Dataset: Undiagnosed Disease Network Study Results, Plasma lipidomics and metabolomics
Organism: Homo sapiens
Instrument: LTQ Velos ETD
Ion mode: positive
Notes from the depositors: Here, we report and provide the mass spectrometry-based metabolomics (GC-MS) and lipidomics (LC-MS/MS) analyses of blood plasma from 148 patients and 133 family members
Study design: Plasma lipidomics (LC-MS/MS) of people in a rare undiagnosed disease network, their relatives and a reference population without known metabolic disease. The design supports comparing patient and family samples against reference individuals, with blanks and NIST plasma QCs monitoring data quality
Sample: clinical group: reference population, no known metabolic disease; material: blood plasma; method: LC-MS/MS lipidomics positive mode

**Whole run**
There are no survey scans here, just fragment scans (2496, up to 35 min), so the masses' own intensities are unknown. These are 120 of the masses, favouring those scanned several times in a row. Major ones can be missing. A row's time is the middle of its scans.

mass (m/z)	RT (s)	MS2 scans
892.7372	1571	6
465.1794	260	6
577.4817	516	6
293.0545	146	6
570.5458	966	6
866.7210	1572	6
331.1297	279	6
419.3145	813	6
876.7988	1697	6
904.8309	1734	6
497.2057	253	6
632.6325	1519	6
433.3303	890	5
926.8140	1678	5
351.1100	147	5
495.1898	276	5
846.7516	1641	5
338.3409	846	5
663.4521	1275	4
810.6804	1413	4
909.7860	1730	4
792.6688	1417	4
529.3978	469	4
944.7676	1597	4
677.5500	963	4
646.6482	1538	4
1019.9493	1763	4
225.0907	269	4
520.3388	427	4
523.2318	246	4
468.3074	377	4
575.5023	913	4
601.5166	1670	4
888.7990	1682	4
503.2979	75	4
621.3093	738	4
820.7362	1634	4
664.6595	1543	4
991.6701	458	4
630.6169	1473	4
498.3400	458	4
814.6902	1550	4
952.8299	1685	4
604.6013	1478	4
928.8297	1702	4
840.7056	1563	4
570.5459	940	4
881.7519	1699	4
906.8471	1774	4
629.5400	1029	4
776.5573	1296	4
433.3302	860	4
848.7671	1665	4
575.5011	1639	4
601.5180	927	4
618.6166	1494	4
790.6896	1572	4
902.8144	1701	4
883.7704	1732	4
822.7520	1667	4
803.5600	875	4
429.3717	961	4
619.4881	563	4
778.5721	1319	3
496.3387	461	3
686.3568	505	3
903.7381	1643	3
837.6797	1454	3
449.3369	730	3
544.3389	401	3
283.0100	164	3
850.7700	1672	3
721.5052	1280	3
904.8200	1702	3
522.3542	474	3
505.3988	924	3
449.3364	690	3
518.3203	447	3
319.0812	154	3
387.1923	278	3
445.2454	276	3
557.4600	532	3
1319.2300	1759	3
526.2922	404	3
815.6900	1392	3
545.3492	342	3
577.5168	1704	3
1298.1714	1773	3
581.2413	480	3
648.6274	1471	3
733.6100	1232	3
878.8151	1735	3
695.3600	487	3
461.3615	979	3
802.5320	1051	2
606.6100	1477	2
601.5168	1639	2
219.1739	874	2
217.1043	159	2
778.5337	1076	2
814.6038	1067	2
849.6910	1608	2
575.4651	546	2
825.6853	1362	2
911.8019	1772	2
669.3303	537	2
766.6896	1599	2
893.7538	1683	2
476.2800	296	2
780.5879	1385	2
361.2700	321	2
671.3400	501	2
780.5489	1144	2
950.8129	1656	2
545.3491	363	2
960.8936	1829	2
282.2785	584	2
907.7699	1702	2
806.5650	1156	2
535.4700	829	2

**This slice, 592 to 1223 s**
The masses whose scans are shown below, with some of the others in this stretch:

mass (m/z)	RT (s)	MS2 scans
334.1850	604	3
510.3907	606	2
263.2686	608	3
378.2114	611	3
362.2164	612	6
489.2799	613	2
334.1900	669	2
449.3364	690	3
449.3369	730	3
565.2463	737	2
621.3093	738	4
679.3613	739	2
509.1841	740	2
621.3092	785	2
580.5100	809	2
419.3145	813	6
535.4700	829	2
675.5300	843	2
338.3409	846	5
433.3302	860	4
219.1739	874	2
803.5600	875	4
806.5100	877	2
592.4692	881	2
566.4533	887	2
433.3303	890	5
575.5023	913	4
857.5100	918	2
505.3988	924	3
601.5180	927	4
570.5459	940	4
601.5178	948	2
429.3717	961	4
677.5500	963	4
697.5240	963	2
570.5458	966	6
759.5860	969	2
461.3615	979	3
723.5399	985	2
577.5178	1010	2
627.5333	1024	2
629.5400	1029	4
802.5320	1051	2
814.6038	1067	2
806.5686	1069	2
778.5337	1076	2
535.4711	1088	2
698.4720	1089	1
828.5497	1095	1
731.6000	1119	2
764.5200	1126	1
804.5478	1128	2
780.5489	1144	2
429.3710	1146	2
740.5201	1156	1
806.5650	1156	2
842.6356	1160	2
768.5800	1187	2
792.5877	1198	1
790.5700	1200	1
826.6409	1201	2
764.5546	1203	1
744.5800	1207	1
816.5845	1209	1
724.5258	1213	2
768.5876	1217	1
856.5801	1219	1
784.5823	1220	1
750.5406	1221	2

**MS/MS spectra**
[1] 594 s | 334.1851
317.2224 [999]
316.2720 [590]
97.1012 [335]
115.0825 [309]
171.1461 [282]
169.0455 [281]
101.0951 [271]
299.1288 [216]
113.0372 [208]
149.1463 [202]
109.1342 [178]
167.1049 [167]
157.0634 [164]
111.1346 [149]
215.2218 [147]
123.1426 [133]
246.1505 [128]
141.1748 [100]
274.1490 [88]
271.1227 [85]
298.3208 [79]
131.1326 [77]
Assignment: Composition C15H28NO7+; not identified further. A better scan would help confirm this.

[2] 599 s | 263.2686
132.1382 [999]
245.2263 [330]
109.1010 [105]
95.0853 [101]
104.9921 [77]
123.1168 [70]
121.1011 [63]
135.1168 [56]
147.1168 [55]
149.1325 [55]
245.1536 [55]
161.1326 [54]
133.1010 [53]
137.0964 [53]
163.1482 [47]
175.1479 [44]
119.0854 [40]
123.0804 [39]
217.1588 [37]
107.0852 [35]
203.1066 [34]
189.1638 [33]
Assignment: Ion formula probably C14H35N2O2+.
Fragment ions: 95.0853: C7H11+; 109.1010: C8H13+; 121.1011: C9H13+; 123.1168: C9H15+; 132.1382: C7H18NO+; 135.1168: C10H15+

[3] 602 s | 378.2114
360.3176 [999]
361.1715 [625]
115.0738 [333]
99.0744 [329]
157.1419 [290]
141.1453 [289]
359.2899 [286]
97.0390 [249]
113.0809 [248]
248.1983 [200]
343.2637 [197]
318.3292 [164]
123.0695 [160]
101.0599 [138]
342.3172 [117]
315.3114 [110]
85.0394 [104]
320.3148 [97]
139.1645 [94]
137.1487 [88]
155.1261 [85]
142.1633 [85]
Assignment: Fragments with one fitting formula: 101.0599 C5H9O2+, 97.0390 C4H5N2O+, 85.0394 C3H5N2O+.

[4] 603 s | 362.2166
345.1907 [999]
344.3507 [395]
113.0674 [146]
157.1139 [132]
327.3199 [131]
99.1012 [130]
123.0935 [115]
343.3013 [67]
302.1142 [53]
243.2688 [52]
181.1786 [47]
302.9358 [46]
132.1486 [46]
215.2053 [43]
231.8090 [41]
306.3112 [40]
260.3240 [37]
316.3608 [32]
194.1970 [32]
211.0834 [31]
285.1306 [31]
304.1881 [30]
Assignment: Composition C17H32NO7+; not identified further. A better scan would help confirm this.

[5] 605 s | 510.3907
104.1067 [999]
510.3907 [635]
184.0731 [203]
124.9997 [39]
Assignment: Probably LPC O-18:0, C26H56NO6P, as [M+H]+.
Fragment ions: 104.1067: C5H14NO+; 184.0731: C5H15NO4P+; 510.3907: C26H57NO6P+ (precursor)

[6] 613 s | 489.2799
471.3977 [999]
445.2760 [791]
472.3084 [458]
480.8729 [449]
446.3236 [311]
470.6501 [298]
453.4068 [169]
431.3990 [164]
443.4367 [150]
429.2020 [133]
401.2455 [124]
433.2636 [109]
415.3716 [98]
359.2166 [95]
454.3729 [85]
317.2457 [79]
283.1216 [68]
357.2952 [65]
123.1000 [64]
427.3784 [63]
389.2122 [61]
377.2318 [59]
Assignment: Ion formula probably C26H42NaO7+. A better scan would help confirm this. Much of the strong signal is not assigned to this ion.

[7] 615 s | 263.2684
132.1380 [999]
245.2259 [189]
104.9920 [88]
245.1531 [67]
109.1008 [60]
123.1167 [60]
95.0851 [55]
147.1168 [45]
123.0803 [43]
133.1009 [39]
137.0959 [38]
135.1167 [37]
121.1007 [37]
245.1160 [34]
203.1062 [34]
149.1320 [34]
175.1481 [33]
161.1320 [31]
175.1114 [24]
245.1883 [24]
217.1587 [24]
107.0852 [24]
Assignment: Ion formula probably C14H35N2O2+.
Fragment ions: 95.0851: C7H11+; 109.1008: C8H13+; 123.1167: C9H15+; 132.1380: C7H18NO+

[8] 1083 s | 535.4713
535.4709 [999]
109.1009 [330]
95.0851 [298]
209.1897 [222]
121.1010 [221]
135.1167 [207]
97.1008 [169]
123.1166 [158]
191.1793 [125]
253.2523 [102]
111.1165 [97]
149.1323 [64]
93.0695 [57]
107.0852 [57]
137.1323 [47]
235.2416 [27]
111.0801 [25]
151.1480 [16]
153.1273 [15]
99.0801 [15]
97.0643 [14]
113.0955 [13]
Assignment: Composition C34H63O4+; not identified further. Class: Glycerolipids.
Fragment ions: 93.0695: C7H9+; 95.0851: C7H11+; 97.0643: C6H9O+; 97.1008: C7H13+; 99.0801: C6H11O+; 107.0852: C8H11+; 109.1009: C8H13+; 111.0801: C7H11O+; 111.1165: C8H15+; 121.1010: C9H13+; 123.1166: C9H15+; 135.1167: C10H15+; 137.1323: C10H17+; 149.1323: C11H17+; 151.1480: C11H19+; 153.1273: C10H17O+; 191.1793: C14H23+; 209.1897: C14H25O+; 235.2416: C17H31+; 253.2523: C17H33O+; 535.4709: C34H63O4+ (precursor)

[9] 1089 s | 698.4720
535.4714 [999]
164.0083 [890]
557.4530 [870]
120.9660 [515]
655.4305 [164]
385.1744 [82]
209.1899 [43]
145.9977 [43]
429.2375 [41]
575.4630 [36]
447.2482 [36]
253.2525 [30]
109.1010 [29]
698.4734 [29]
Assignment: C36H70NNaO8P+; most likely C36H70NO8P as [M+Na]+. No structure assigned.
Fragment ions: 145.9977: C2H6NNaO3P+; 164.0083: C2H8NNaO4P+; 209.1899: C14H25O+; 385.1744: C17H31NaO6P+; 429.2375: C20H39NaO6P+; 535.4714: C34H63O4+; 557.4530: C34H62NaO4+; 655.4305: C34H65NaO8P+ (loss of C2H5N); 698.4734: C36H70NNaO8P+ (precursor)

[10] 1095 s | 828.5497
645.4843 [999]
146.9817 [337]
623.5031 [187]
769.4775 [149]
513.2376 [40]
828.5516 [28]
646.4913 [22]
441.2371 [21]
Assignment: C46H80NNaO8P+; most likely C46H80NO8P as [M+Na]+. No structure assigned. Class: Glycerophospholipids.
Fragment ions: 146.9817: C2H5NaO4P+; 513.2376: C27H39NaO6P+; 623.5031: C41H67O4+; 769.4775: C43H71NaO8P+ (loss of C3H9N); 828.5516: C46H80NNaO8P+ (precursor)

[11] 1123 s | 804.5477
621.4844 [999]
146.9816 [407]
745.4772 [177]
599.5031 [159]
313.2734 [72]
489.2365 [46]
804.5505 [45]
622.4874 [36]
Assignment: C44H80NNaO8P+; most likely C44H80NO8P as [M+Na]+. No structure assigned.
Fragment ions: 146.9816: C2H5NaO4P+; 313.2734: C19H37O3+; 489.2365: C25H39NaO6P+; 599.5031: C39H67O4+; 745.4772: C41H71NaO8P+ (loss of C3H9N); 804.5505: C44H80NNaO8P+ (precursor)

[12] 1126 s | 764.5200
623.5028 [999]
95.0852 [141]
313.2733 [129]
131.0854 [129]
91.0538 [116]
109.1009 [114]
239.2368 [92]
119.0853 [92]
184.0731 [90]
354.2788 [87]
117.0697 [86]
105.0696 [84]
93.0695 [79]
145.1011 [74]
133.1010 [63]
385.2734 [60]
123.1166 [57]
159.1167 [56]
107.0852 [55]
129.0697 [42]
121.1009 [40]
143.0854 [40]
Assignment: Composition C43H75NO8P+; not identified further. Class: Glycerophospholipids.
Fragment ions: 91.0538: C7H7+; 93.0695: C7H9+; 95.0852: C7H11+; 105.0696: C8H9+; 107.0852: C8H11+; 109.1009: C8H13+; 117.0697: C9H9+; 119.0853: C9H11+; 121.1009: C9H13+; 123.1166: C9H15+; 129.0697: C10H9+; 131.0854: C10H11+; 133.1010: C10H13+; 143.0854: C11H11+; 145.1011: C11H13+; 159.1167: C12H15+; 184.0731: C5H15NO4P+; 239.2368: C16H31O+; 313.2733: C19H37O3+; 354.2788: C24H36NO+; 385.2734: C25H37O3+; 623.5028: C41H67O4+

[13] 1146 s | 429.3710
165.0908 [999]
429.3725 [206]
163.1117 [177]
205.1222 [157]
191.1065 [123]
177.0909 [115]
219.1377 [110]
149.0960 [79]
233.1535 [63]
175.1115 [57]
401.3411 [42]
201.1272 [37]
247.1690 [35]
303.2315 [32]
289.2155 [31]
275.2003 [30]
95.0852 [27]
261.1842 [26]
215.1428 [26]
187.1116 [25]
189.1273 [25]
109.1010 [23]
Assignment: Composition C29H49O2+; not identified further.
Fragment ions: 149.0960: C10H13O+; 163.1117: C11H15O+; 165.0908: C10H13O2+; 175.1115: C12H15O+; 177.0909: C11H13O2+; 191.1065: C12H15O2+; 205.1222: C13H17O2+; 219.1377: C14H19O2+; 233.1535: C15H21O2+; 401.3411: C27H45O2+ (loss of C2H4); 429.3725: C29H49O2+ (precursor)

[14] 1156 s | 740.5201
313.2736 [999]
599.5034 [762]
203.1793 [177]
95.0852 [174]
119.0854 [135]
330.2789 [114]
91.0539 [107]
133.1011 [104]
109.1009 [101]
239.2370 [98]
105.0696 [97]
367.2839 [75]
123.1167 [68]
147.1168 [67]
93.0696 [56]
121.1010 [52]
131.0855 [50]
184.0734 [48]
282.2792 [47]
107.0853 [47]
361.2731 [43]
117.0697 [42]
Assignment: PE 36:4, C41H74NO8P, [M+H]+; phosphatidylethanolamine by its class-specific fragments.
Fragment ions: 91.0539: C7H7+; 93.0696: C7H9+; 95.0852: C7H11+; 105.0696: C8H9+; 107.0853: C8H11+; 109.1009: C8H13+; 117.0697: C9H9+; 119.0854: C9H11+; 121.1010: C9H13+; 123.1167: C9H15+; 131.0855: C10H11+; 133.1011: C10H13+; 147.1168: C11H15+; 203.1793: C15H23+; 239.2370: C16H31O+; 282.2792: C18H36NO+; 313.2736: C19H37O3+; 330.2789: C22H36NO+; 361.2731: C23H37O3+; 367.2839: C22H39O4+; 599.5034: C39H67O4+

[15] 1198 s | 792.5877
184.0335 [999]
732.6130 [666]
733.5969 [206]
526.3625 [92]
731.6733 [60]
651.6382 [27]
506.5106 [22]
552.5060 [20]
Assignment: Ion formula probably C46H83NO7P+. Much of the strong signal is not assigned to this ion.

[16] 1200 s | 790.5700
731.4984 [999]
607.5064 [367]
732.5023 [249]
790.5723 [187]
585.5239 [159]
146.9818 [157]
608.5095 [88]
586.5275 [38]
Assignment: C44H82NNaO7P+; most likely C44H82NO7P as [M+Na]+. No structure assigned. Class: Glycerophospholipids.
Fragment ions: 146.9818: C2H5NaO4P+; 585.5239: C39H69O3+; 731.4984: C41H73NaO7P+ (loss of C3H9N); 790.5723: C44H82NNaO7P+ (precursor)

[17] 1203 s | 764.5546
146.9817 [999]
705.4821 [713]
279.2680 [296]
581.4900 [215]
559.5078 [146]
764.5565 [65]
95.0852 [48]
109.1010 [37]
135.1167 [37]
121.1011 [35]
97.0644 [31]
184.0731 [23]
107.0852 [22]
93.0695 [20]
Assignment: C42H80NNaO7P+; most likely C42H80NO7P as [M+Na]+. No structure assigned.
Fragment ions: 95.0852: C7H11+; 146.9817: C2H5NaO4P+; 279.2680: C19H35O+; 559.5078: C37H67O3+; 705.4821: C39H71NaO7P+ (loss of C3H9N); 764.5565: C42H80NNaO7P+ (precursor)

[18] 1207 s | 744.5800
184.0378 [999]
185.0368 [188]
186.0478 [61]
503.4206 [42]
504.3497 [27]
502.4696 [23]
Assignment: Ion formula probably C42H81NO7P+. What was isolated is the M+2 isotope of that ion.

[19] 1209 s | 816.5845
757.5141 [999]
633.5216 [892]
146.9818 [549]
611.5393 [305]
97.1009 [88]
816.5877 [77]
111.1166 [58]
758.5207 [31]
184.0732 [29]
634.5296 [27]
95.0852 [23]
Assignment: C46H84NNaO7P+; most likely C46H84NO7P as [M+Na]+. No structure assigned.
Fragment ions: 97.1009: C7H13+; 111.1166: C8H15+; 146.9818: C2H5NaO4P+; 611.5393: C41H71O3+; 757.5141: C43H75NaO7P+ (loss of C3H9N); 816.5877: C46H84NNaO7P+ (precursor)

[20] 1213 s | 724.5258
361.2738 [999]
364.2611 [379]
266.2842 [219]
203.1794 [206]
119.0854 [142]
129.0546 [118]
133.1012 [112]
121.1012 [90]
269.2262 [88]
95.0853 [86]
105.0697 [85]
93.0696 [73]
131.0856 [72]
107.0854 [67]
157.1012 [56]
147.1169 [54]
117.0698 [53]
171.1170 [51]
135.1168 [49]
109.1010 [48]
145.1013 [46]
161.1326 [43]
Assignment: Composition C41H75NO7P+; not identified further.
Fragment ions: 93.0696: C7H9+; 95.0853: C7H11+; 105.0697: C8H9+; 107.0854: C8H11+; 109.1010: C8H13+; 117.0698: C9H9+; 119.0854: C9H11+; 121.1012: C9H13+; 129.0546: C6H9O3+; 131.0856: C10H11+; 133.1012: C10H13+; 135.1168: C10H15+; 145.1013: C11H13+; 147.1169: C11H15+; 157.1012: C12H13+; 161.1326: C12H17+; 171.1170: C13H15+; 203.1794: C15H23+; 266.2842: C18H36N+; 269.2262: C20H29+; 361.2738: C23H37O3+; 364.2611: C18H39NO4P+

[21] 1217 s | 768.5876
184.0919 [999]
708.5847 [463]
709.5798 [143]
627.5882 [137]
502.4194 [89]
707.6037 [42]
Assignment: Ion formula probably C44H83NO7P+. Much of the strong signal is not assigned to this ion.

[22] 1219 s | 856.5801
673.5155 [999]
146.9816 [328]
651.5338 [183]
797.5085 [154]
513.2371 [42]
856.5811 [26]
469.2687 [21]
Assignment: A weak lead: PC 40:6, C48H84NO8P, [M+Na]+.
Fragment ions: 146.9816: C2H5NaO4P+; 513.2371: C27H39NaO6P+; 797.5085: C45H75NaO8P+ (loss of C3H9N); 856.5811: C48H84NNaO8P+ (precursor)

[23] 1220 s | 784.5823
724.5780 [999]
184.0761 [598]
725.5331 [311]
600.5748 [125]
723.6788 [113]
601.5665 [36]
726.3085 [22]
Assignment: C44H83NO8P+; most likely C44H82NO8P as [M+H]+. No structure assigned. Class: Glycerophospholipids.
Fragment ions: 184.0761: C12H10NO+; 724.5780: C43H81O6P+•; 725.5331: C41H76NO7P+•

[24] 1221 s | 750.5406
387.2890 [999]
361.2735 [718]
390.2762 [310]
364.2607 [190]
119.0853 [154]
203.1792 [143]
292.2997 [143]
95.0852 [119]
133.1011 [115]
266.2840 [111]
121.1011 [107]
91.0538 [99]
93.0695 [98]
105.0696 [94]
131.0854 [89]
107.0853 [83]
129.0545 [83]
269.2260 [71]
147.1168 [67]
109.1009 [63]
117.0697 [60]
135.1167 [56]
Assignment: Composition C43H77NO7P+; not identified further. Class: Glycerophospholipids.
Fragment ions: 91.0538: C7H7+; 93.0695: C7H9+; 95.0852: C7H11+; 105.0696: C8H9+; 107.0853: C8H11+; 109.1009: C8H13+; 117.0697: C9H9+; 119.0853: C9H11+; 121.1011: C9H13+; 129.0545: C6H9O3+; 131.0854: C10H11+; 133.1011: C10H13+; 135.1167: C10H15+; 147.1168: C11H15+; 203.1792: C15H23+; 266.2840: C18H36N+; 269.2260: C20H29+; 292.2997: C20H38N+; 361.2735: C23H37O3+; 364.2607: C18H39NO4P+; 387.2890: C25H39O3+; 390.2762: C20H41NO4P+

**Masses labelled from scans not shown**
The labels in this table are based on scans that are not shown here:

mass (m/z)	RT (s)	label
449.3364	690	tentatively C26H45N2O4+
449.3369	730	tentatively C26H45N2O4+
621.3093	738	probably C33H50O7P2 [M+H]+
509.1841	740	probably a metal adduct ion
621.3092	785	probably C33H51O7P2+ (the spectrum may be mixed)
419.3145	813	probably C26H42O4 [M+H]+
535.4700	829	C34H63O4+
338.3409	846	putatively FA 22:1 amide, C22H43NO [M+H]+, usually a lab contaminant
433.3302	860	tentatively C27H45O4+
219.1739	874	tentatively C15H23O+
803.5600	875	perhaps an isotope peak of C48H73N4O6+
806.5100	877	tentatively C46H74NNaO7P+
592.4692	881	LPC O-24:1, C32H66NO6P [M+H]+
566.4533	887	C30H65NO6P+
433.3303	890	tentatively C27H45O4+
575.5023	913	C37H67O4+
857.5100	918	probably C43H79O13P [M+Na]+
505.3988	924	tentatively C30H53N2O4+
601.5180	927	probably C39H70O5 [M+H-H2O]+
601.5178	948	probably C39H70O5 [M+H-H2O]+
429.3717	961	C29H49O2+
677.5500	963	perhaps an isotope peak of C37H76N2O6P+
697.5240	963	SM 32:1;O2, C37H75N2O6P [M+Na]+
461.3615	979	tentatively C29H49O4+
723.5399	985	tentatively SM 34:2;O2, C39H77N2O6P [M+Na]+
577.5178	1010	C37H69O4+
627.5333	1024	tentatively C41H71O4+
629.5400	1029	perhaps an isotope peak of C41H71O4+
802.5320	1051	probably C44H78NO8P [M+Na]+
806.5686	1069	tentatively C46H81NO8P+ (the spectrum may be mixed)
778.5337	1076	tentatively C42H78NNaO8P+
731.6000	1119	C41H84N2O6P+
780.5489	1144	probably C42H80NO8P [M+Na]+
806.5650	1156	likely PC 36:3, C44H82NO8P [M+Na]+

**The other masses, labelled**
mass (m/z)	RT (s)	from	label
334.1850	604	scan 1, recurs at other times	probably C15H28NO7+ (perhaps background, or a peak's tail)
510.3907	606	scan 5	likely LPC O-18:0, C26H56NO6P [M+H]+
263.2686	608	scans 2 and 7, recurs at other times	tentatively C14H35N2O2+ (perhaps background, or a peak's tail)
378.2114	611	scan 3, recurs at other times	unknown (perhaps background, or a peak's tail)
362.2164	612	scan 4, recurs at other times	probably C17H32NO7+ (perhaps background, or a peak's tail)
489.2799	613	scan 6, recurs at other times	tentatively C26H42NaO7+ (the spectrum may be mixed) (perhaps background, or a peak's tail)
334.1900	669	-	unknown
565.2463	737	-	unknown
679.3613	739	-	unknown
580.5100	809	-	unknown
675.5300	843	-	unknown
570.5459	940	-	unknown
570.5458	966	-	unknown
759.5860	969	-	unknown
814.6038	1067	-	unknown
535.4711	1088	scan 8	C34H63O4+
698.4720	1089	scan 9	probably C36H70NO8P [M+Na]+
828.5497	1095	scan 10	probably C46H80NO8P [M+Na]+
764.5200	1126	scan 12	C43H75NO8P+
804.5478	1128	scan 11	probably C44H80NO8P [M+Na]+
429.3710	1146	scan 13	C29H49O2+
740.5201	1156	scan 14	PE 36:4, C41H74NO8P [M+H]+
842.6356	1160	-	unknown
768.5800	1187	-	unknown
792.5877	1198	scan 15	tentatively C46H83NO7P+ (the spectrum may be mixed)
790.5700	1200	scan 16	probably C44H82NO7P [M+Na]+
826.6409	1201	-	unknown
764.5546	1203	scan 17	probably C42H80NO7P [M+Na]+
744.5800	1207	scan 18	perhaps an isotope peak of C42H81NO7P+
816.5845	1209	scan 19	probably C46H84NO7P [M+Na]+
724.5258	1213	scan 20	C41H75NO7P+
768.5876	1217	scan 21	tentatively C44H83NO7P+ (the spectrum may be mixed)
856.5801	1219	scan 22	tentatively PC 40:6, C48H84NO8P [M+Na]+
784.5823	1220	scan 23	probably C44H82NO8P [M+H]+
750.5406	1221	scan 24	C43H77NO7P+